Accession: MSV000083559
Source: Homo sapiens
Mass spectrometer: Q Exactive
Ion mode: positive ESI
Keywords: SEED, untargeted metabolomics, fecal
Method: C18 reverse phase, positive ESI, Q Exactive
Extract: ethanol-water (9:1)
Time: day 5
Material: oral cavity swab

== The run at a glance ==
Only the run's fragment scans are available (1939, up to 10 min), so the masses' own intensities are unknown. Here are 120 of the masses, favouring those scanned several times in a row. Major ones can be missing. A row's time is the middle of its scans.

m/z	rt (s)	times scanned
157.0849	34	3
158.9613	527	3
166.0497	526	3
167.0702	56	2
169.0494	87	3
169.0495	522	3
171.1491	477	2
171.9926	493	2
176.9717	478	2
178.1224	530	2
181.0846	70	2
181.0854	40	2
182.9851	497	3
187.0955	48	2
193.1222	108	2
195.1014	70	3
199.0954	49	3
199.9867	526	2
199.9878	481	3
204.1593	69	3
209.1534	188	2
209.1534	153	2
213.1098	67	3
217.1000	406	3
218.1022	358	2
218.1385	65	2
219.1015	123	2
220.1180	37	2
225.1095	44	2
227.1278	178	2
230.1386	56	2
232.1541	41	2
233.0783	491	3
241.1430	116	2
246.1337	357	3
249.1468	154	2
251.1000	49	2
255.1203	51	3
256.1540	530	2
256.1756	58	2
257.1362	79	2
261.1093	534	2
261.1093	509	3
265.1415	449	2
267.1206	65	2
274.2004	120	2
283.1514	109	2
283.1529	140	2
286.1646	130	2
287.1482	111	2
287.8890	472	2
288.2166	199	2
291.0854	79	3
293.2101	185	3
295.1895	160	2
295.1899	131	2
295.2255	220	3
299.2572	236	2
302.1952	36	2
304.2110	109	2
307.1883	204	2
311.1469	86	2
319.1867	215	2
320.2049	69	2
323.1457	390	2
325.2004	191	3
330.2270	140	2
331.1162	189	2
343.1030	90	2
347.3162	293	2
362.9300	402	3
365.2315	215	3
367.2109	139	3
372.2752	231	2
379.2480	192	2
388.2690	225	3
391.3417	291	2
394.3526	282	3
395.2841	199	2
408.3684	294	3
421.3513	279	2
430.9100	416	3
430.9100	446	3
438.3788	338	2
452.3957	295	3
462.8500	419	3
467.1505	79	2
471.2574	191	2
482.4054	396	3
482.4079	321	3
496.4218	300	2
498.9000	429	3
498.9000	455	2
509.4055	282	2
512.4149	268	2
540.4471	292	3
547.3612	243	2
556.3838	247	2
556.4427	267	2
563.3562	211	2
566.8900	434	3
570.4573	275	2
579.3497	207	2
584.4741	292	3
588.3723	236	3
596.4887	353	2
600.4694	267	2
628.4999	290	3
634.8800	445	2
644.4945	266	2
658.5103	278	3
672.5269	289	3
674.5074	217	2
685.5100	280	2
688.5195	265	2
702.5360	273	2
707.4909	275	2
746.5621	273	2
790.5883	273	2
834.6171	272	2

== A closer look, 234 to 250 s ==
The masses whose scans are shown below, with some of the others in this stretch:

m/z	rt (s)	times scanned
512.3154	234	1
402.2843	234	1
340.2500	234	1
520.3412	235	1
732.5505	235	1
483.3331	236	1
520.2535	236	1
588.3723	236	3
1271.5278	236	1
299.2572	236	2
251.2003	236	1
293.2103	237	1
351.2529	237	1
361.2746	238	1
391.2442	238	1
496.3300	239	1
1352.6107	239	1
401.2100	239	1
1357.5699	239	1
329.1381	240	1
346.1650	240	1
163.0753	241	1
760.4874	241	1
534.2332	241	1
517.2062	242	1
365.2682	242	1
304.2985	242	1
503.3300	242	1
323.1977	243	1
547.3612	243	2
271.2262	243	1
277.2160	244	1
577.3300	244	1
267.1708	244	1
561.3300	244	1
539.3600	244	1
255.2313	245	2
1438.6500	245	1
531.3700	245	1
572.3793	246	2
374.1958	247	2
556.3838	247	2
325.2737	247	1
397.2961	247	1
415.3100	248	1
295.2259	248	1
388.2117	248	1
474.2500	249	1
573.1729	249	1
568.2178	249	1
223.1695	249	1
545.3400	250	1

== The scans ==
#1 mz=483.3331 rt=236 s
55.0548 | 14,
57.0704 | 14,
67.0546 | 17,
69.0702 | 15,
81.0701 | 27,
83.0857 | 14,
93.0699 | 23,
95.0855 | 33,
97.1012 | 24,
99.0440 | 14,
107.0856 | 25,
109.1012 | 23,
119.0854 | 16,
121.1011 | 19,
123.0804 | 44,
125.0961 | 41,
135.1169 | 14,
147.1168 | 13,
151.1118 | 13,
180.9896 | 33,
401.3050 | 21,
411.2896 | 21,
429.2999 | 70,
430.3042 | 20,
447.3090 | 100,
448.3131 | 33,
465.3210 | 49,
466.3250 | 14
Tentative composition C27H47O7+. A better scan would help confirm this. Confidence 0.80.

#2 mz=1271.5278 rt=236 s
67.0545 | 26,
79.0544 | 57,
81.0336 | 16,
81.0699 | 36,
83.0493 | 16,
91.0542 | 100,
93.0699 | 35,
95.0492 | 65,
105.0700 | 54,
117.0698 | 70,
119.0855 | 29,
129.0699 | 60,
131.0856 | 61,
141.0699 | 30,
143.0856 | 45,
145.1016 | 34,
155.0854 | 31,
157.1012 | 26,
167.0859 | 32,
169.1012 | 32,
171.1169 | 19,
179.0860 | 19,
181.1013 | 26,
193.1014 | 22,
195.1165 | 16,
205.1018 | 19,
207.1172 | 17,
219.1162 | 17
Fragments with one fitting formula: 131.0856 C10H11+, 129.0699 C10H9+, 117.0698 C9H9+, 91.0542 C7H7+, 79.0544 C6H7+. Often a marker: 91.0542 (benzyl or tropylium); isomers are possible.

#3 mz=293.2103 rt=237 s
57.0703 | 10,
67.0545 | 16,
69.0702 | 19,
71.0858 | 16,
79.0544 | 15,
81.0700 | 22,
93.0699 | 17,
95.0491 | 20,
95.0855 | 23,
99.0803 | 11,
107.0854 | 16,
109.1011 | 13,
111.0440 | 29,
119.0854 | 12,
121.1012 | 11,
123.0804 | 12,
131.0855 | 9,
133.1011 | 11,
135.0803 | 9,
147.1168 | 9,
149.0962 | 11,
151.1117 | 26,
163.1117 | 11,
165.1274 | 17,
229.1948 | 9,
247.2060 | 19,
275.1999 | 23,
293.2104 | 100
Ion formula C18H29O3+; adduct and structure open. Confidence 1.00.

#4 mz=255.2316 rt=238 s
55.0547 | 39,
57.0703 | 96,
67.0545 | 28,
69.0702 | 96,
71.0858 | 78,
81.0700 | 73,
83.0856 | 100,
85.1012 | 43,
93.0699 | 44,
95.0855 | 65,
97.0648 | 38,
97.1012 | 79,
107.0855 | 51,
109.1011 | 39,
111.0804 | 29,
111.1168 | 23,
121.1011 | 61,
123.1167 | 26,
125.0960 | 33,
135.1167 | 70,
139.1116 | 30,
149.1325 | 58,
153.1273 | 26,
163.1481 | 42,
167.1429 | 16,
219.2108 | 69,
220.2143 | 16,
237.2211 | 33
Ion formula C16H31O2+; adduct and structure open. Confidence 1.00.

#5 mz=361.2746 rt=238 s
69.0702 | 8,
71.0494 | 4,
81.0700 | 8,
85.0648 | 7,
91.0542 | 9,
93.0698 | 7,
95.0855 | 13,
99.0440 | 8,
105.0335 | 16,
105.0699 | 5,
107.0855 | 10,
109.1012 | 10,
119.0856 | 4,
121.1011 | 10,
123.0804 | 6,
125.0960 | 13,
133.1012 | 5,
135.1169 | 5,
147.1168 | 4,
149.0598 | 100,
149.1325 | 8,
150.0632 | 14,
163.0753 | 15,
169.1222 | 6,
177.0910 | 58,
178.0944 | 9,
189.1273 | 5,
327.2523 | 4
Likely formula C23H36O3 ([M+H]+, ion C23H37O3+). Confidence 0.79.

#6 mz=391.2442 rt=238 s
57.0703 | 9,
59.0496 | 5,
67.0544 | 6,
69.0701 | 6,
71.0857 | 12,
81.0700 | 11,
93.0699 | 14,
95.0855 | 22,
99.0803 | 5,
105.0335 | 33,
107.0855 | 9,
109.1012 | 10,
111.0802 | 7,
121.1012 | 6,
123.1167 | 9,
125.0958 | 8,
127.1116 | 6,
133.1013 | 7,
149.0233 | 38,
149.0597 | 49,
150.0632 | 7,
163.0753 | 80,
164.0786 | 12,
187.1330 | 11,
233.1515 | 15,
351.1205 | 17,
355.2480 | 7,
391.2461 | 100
Likely formula C21H36O5 ([M+Na]+, ion C21H36NaO5+). A better scan would help confirm this. Confidence 0.88.

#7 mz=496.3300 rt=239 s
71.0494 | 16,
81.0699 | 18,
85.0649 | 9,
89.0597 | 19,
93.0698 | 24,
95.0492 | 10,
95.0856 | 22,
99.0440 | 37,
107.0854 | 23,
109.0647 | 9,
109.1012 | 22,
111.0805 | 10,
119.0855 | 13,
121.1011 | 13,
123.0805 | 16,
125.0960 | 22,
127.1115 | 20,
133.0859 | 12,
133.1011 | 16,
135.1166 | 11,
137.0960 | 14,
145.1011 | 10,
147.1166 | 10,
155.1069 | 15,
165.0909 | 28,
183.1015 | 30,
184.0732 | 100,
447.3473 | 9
Candidate ion formulas, none certain: C24H50NO7S+, score 0.15. Fragments with one fitting formula: 109.1012 C8H13+, 107.0854 C8H11+, 95.0856 C7H11+, 93.0698 C7H9+, 89.0597 C4H9O2+. Often a marker: 89.0597 (polyethylene glycol unit); isomers are possible.

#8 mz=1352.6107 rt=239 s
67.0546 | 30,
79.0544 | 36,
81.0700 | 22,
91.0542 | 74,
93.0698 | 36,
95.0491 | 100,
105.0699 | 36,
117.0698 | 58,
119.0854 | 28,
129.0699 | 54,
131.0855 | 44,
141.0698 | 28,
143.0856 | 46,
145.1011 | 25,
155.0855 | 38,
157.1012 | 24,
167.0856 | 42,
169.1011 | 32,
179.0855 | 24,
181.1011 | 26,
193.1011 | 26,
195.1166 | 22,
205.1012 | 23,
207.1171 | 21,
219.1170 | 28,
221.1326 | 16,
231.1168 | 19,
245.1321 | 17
Fragments with one fitting formula: 143.0856 C11H11+, 131.0855 C10H11+, 129.0699 C10H9+, 117.0698 C9H9+, 91.0542 C7H7+. Often a marker: 91.0542 (benzyl or tropylium); isomers are possible.

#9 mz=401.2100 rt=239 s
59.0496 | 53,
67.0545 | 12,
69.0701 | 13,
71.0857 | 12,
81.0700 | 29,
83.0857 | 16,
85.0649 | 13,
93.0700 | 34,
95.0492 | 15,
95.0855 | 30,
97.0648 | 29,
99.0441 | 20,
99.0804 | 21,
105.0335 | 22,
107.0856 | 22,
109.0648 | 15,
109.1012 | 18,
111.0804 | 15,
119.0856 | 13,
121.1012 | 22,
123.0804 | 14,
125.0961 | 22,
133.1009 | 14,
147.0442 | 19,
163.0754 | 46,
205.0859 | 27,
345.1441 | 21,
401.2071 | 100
Candidate ion formulas, none certain: C27H29O3+, score 0.46. Fragments with one fitting formula: 107.0856 C8H11+, 95.0855 C7H11+, 93.0700 C7H9+, 81.0700 C6H9+, 59.0496 C3H7O+.

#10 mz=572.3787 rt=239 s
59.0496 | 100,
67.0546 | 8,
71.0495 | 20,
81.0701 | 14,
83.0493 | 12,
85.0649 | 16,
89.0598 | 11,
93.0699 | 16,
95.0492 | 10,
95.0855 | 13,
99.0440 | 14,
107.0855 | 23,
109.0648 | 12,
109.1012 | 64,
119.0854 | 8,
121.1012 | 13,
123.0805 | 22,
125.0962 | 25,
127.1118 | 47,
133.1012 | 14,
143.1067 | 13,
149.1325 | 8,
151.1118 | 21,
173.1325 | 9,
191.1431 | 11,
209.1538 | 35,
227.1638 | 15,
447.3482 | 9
Likely formula C30H50O9 ([M+NH4]+, ion C30H54NO9+). Another ion of the same compound would help confirm this. Confidence 0.71.

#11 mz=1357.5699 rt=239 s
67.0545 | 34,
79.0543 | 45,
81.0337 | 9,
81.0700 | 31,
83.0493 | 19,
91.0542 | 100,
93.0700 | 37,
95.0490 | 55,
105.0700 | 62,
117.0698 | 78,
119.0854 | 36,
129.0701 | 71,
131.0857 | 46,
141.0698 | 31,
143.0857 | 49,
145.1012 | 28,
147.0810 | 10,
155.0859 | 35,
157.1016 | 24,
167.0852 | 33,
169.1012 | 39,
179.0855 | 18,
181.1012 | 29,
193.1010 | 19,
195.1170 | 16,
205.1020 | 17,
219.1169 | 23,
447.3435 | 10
Fragments with one fitting formula: 143.0857 C11H11+, 129.0701 C10H9+, 117.0698 C9H9+, 105.0700 C8H9+, 91.0542 C7H7+. Often a marker: 91.0542 (benzyl or tropylium); isomers are possible.

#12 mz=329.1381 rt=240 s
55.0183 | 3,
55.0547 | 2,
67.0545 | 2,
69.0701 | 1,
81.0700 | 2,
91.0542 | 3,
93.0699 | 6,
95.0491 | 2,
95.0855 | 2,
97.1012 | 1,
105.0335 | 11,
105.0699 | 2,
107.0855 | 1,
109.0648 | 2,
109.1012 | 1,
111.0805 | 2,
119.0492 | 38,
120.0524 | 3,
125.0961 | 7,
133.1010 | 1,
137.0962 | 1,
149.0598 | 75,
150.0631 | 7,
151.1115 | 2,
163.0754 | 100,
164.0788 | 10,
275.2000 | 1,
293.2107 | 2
[M+H]+ of C19H20O5; best candidate, uncertain: 2-(2-benzoyloxyethoxy)ethyl 4-methylbenzoate, Cc1ccc(C(=O)OCCOCCOC(=O)c2ccccc2)cc1. Confidence 0.61.
Possible structures for C19H20O5 [M+H]+ (probability):
- 2-(2-benzoyloxyethoxy)ethyl 4-methylbenzoate, Cc1ccc(C(=O)OCCOCCOC(=O)c2ccccc2)cc1: 61%
- something else: 39%

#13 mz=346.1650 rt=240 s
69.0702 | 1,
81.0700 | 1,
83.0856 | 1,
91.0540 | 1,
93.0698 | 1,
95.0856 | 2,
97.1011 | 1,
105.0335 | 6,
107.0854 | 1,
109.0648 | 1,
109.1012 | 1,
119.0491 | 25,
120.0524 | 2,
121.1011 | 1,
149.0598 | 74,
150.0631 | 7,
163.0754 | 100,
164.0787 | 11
Comes out with scan 12, and together they fit one molecule, C19H20O5, as [M+H]+ there and [M+NH4]+ here. [M+NH4]+ of C19H20O5; a weak lead is 2-(2-benzoyloxyethoxy)ethyl 4-methylbenzoate, Cc1ccc(C(=O)OCCOCCOC(=O)c2ccccc2)cc1 or something close to it. Confidence 0.51.
Possible structures for C19H20O5 [M+NH4]+ (probability):
- 2-(2-benzoyloxyethoxy)ethyl 4-methylbenzoate, Cc1ccc(C(=O)OCCOCCOC(=O)c2ccccc2)cc1: 39%
- Cc1cccc(C(=O)OCCOCCOC(=O)c2ccccc2)c1 (in silico): 4%
- something else: 57%

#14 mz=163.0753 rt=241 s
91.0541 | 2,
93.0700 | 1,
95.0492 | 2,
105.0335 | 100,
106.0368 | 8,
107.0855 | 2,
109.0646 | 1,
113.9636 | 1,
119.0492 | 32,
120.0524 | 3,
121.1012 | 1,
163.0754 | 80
Ion formula C10H11O2+; adduct and structure open. Confidence 1.00.

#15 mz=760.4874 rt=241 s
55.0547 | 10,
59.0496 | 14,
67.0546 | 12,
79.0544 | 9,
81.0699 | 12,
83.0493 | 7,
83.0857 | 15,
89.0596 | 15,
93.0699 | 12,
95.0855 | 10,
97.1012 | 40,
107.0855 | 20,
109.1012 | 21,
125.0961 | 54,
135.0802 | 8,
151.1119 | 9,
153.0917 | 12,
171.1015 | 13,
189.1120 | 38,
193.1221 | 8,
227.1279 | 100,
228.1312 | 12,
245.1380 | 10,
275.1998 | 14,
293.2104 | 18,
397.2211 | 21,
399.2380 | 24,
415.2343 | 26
Likely formula C39H66O13 ([M+NH4]+, ion C39H70NO13+). Confidence 0.86.

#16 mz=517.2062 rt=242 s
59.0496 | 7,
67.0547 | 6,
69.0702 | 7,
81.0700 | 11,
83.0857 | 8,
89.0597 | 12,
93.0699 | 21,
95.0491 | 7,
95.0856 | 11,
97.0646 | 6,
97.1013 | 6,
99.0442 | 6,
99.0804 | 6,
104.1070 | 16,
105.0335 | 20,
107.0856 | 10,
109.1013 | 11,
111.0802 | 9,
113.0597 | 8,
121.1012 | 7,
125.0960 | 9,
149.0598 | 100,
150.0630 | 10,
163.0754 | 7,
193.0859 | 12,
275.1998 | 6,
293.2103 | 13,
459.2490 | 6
Tentative composition C27H33O10+. Confidence 0.64.
Possible structures for C27H32O10 [M+H]+ (probability):
- O=C(CCCC(=O)OCCOCCOC(=O)c1ccccc1)OCCOCCOC(=O)c1ccccc1 (in silico): 11%
- something else: 89%

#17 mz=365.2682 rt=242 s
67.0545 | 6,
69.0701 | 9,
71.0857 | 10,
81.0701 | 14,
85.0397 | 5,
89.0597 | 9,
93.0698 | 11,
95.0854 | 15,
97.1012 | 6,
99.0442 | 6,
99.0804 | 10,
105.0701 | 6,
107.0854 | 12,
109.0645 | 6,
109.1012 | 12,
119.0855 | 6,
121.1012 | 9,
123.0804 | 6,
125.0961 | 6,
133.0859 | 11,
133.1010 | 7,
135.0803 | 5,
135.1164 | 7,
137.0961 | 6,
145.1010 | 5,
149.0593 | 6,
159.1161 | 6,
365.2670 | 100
Likely formula C22H36O4 ([M+H]+, ion C22H37O4+). Confidence 0.91.

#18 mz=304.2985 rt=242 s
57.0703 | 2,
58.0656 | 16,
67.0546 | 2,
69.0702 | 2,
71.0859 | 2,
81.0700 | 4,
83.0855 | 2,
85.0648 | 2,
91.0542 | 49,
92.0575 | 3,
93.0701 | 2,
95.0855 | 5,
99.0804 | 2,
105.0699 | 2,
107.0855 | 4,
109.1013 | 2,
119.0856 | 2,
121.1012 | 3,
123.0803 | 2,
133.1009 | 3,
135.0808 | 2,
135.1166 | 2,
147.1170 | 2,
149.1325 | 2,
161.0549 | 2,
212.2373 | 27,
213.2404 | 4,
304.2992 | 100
[M]+ of C21H38N; probably Benzododecinium, CCCCCCCCCCCC[N+](C)(C)Cc1ccccc1 or a near isomer. Confidence 0.87.
Possible structures for C21H38N [M]+ (probability):
- Benzododecinium, CCCCCCCCCCCC[N+](C)(C)Cc1ccccc1: 50%
- something else: 50%

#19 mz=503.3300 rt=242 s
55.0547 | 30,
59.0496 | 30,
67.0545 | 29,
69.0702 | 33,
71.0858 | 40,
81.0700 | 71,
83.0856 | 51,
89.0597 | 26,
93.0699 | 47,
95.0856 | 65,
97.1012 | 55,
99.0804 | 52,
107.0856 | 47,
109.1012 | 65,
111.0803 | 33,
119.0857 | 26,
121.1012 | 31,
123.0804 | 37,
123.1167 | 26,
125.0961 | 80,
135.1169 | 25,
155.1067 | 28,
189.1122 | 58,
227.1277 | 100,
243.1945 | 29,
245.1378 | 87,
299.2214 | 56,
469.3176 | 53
Tentative composition C25H47N2O8+. Another ion of the same compound would help confirm this. Confidence 0.50.

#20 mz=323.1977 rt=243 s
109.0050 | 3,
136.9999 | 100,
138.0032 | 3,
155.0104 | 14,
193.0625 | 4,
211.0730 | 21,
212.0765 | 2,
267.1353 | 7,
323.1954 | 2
Ion formula C17H32KO3+; adduct and structure open. Another ion of the same compound would help confirm this. Confidence 0.93.

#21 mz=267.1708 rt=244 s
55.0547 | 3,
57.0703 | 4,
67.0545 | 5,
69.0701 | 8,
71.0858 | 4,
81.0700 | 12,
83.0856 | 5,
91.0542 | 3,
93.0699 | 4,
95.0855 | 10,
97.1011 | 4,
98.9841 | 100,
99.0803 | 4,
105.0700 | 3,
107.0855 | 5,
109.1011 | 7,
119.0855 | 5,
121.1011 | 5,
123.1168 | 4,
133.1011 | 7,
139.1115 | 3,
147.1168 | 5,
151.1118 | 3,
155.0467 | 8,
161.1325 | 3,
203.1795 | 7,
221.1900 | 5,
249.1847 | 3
Likely formula C12H27O4P ([M+H]+, ion C12H28O4P+). Confidence 0.84.

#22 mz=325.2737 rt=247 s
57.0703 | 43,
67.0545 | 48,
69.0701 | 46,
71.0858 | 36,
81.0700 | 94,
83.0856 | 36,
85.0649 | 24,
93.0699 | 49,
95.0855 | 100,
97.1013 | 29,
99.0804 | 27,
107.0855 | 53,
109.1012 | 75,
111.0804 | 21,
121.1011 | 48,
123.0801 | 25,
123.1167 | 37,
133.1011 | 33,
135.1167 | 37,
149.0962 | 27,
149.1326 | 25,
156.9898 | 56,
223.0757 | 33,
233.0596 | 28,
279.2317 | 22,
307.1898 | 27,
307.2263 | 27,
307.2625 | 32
Level 3: related to FA 20:3;O2, with +H2 -O (-13.9793 Da). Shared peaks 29, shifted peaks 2. So [M+H]+ of C20H36O3. The link is tentative.

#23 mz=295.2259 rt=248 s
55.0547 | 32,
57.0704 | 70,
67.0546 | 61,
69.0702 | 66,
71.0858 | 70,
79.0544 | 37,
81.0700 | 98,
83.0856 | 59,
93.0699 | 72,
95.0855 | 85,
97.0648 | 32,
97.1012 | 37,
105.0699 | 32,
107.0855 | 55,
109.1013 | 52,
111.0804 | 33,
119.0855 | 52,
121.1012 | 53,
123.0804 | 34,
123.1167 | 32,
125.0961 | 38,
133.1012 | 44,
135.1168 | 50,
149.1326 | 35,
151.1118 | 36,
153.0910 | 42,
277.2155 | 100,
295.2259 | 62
Ion formula C18H31O3+; adduct and structure open. Confidence 1.00.

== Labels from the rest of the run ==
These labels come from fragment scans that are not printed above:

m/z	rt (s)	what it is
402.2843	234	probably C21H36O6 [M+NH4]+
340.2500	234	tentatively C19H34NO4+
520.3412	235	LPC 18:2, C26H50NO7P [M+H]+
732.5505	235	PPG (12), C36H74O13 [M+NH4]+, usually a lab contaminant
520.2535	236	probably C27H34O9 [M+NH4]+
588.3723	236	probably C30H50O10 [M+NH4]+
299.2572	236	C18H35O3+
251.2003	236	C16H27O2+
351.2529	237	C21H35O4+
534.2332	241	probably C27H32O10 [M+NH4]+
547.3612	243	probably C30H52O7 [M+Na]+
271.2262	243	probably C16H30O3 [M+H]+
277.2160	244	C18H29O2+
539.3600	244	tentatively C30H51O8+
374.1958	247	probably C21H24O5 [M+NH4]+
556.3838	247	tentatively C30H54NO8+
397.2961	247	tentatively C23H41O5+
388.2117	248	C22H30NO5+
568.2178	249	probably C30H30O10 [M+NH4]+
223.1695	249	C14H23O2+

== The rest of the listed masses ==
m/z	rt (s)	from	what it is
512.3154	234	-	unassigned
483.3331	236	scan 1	tentatively C27H47O7+
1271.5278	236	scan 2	unassigned
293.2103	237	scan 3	C18H29O3+
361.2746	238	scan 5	probably C23H36O3 [M+H]+
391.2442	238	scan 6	probably C21H36O5 [M+Na]+
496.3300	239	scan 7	unassigned
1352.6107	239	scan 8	unassigned
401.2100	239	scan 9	unassigned
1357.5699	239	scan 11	unassigned
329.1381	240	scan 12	tentatively 2-(2-benzoyloxyethoxy)ethyl 4-methylbenzoate, C19H20O5 [M+H]+, usually a lab contaminant
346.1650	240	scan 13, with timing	probably [M+NH4]+ of the molecule that gives 329.1381 (tentatively 2-(2-benzoyloxyethoxy)ethyl 4-methylbenzoate), usually a lab contaminant
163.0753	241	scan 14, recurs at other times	C10H11O2+ (perhaps background, or a peak's tail)
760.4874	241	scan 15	probably C39H66O13 [M+NH4]+
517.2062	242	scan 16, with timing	probably [M+H]+ of the molecule that gives 534.2332 (C27H32O10)
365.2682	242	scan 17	probably C22H36O4 [M+H]+
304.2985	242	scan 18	likely Benzododecinium or an isomer, C21H38N [M]+, usually a lab contaminant
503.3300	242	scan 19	tentatively C25H47N2O8+
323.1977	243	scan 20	probably C17H32KO3+
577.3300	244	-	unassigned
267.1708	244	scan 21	probably C12H27O4P [M+H]+
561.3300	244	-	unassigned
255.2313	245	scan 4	C16H31O2+
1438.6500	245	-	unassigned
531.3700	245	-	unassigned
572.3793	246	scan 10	probably C30H50O9 [M+NH4]+
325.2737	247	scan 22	probably C20H36O3 [M+H]+
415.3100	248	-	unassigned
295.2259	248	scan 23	C18H31O3+
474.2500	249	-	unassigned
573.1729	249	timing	probably [M+Na]+ of the molecule that gives 568.2178 (C30H30O10)
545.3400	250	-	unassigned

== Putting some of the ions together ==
- At 240 s, 2 masses probably come from one molecule, tentatively 2-(2-benzoyloxyethoxy)ethyl 4-methylbenzoate (C19H20O5), usually a lab contaminant: 329.1381 [M+H]+ and 346.1650 [M+NH4]+.
- At 241 s, 2 masses probably come from one molecule, C27H32O10: 534.2332 [M+NH4]+ and 517.2062 [M+H]+.
- At 249 s, 2 masses probably come from one molecule, C30H30O10: 568.2178 [M+NH4]+ and 573.1729 [M+Na]+.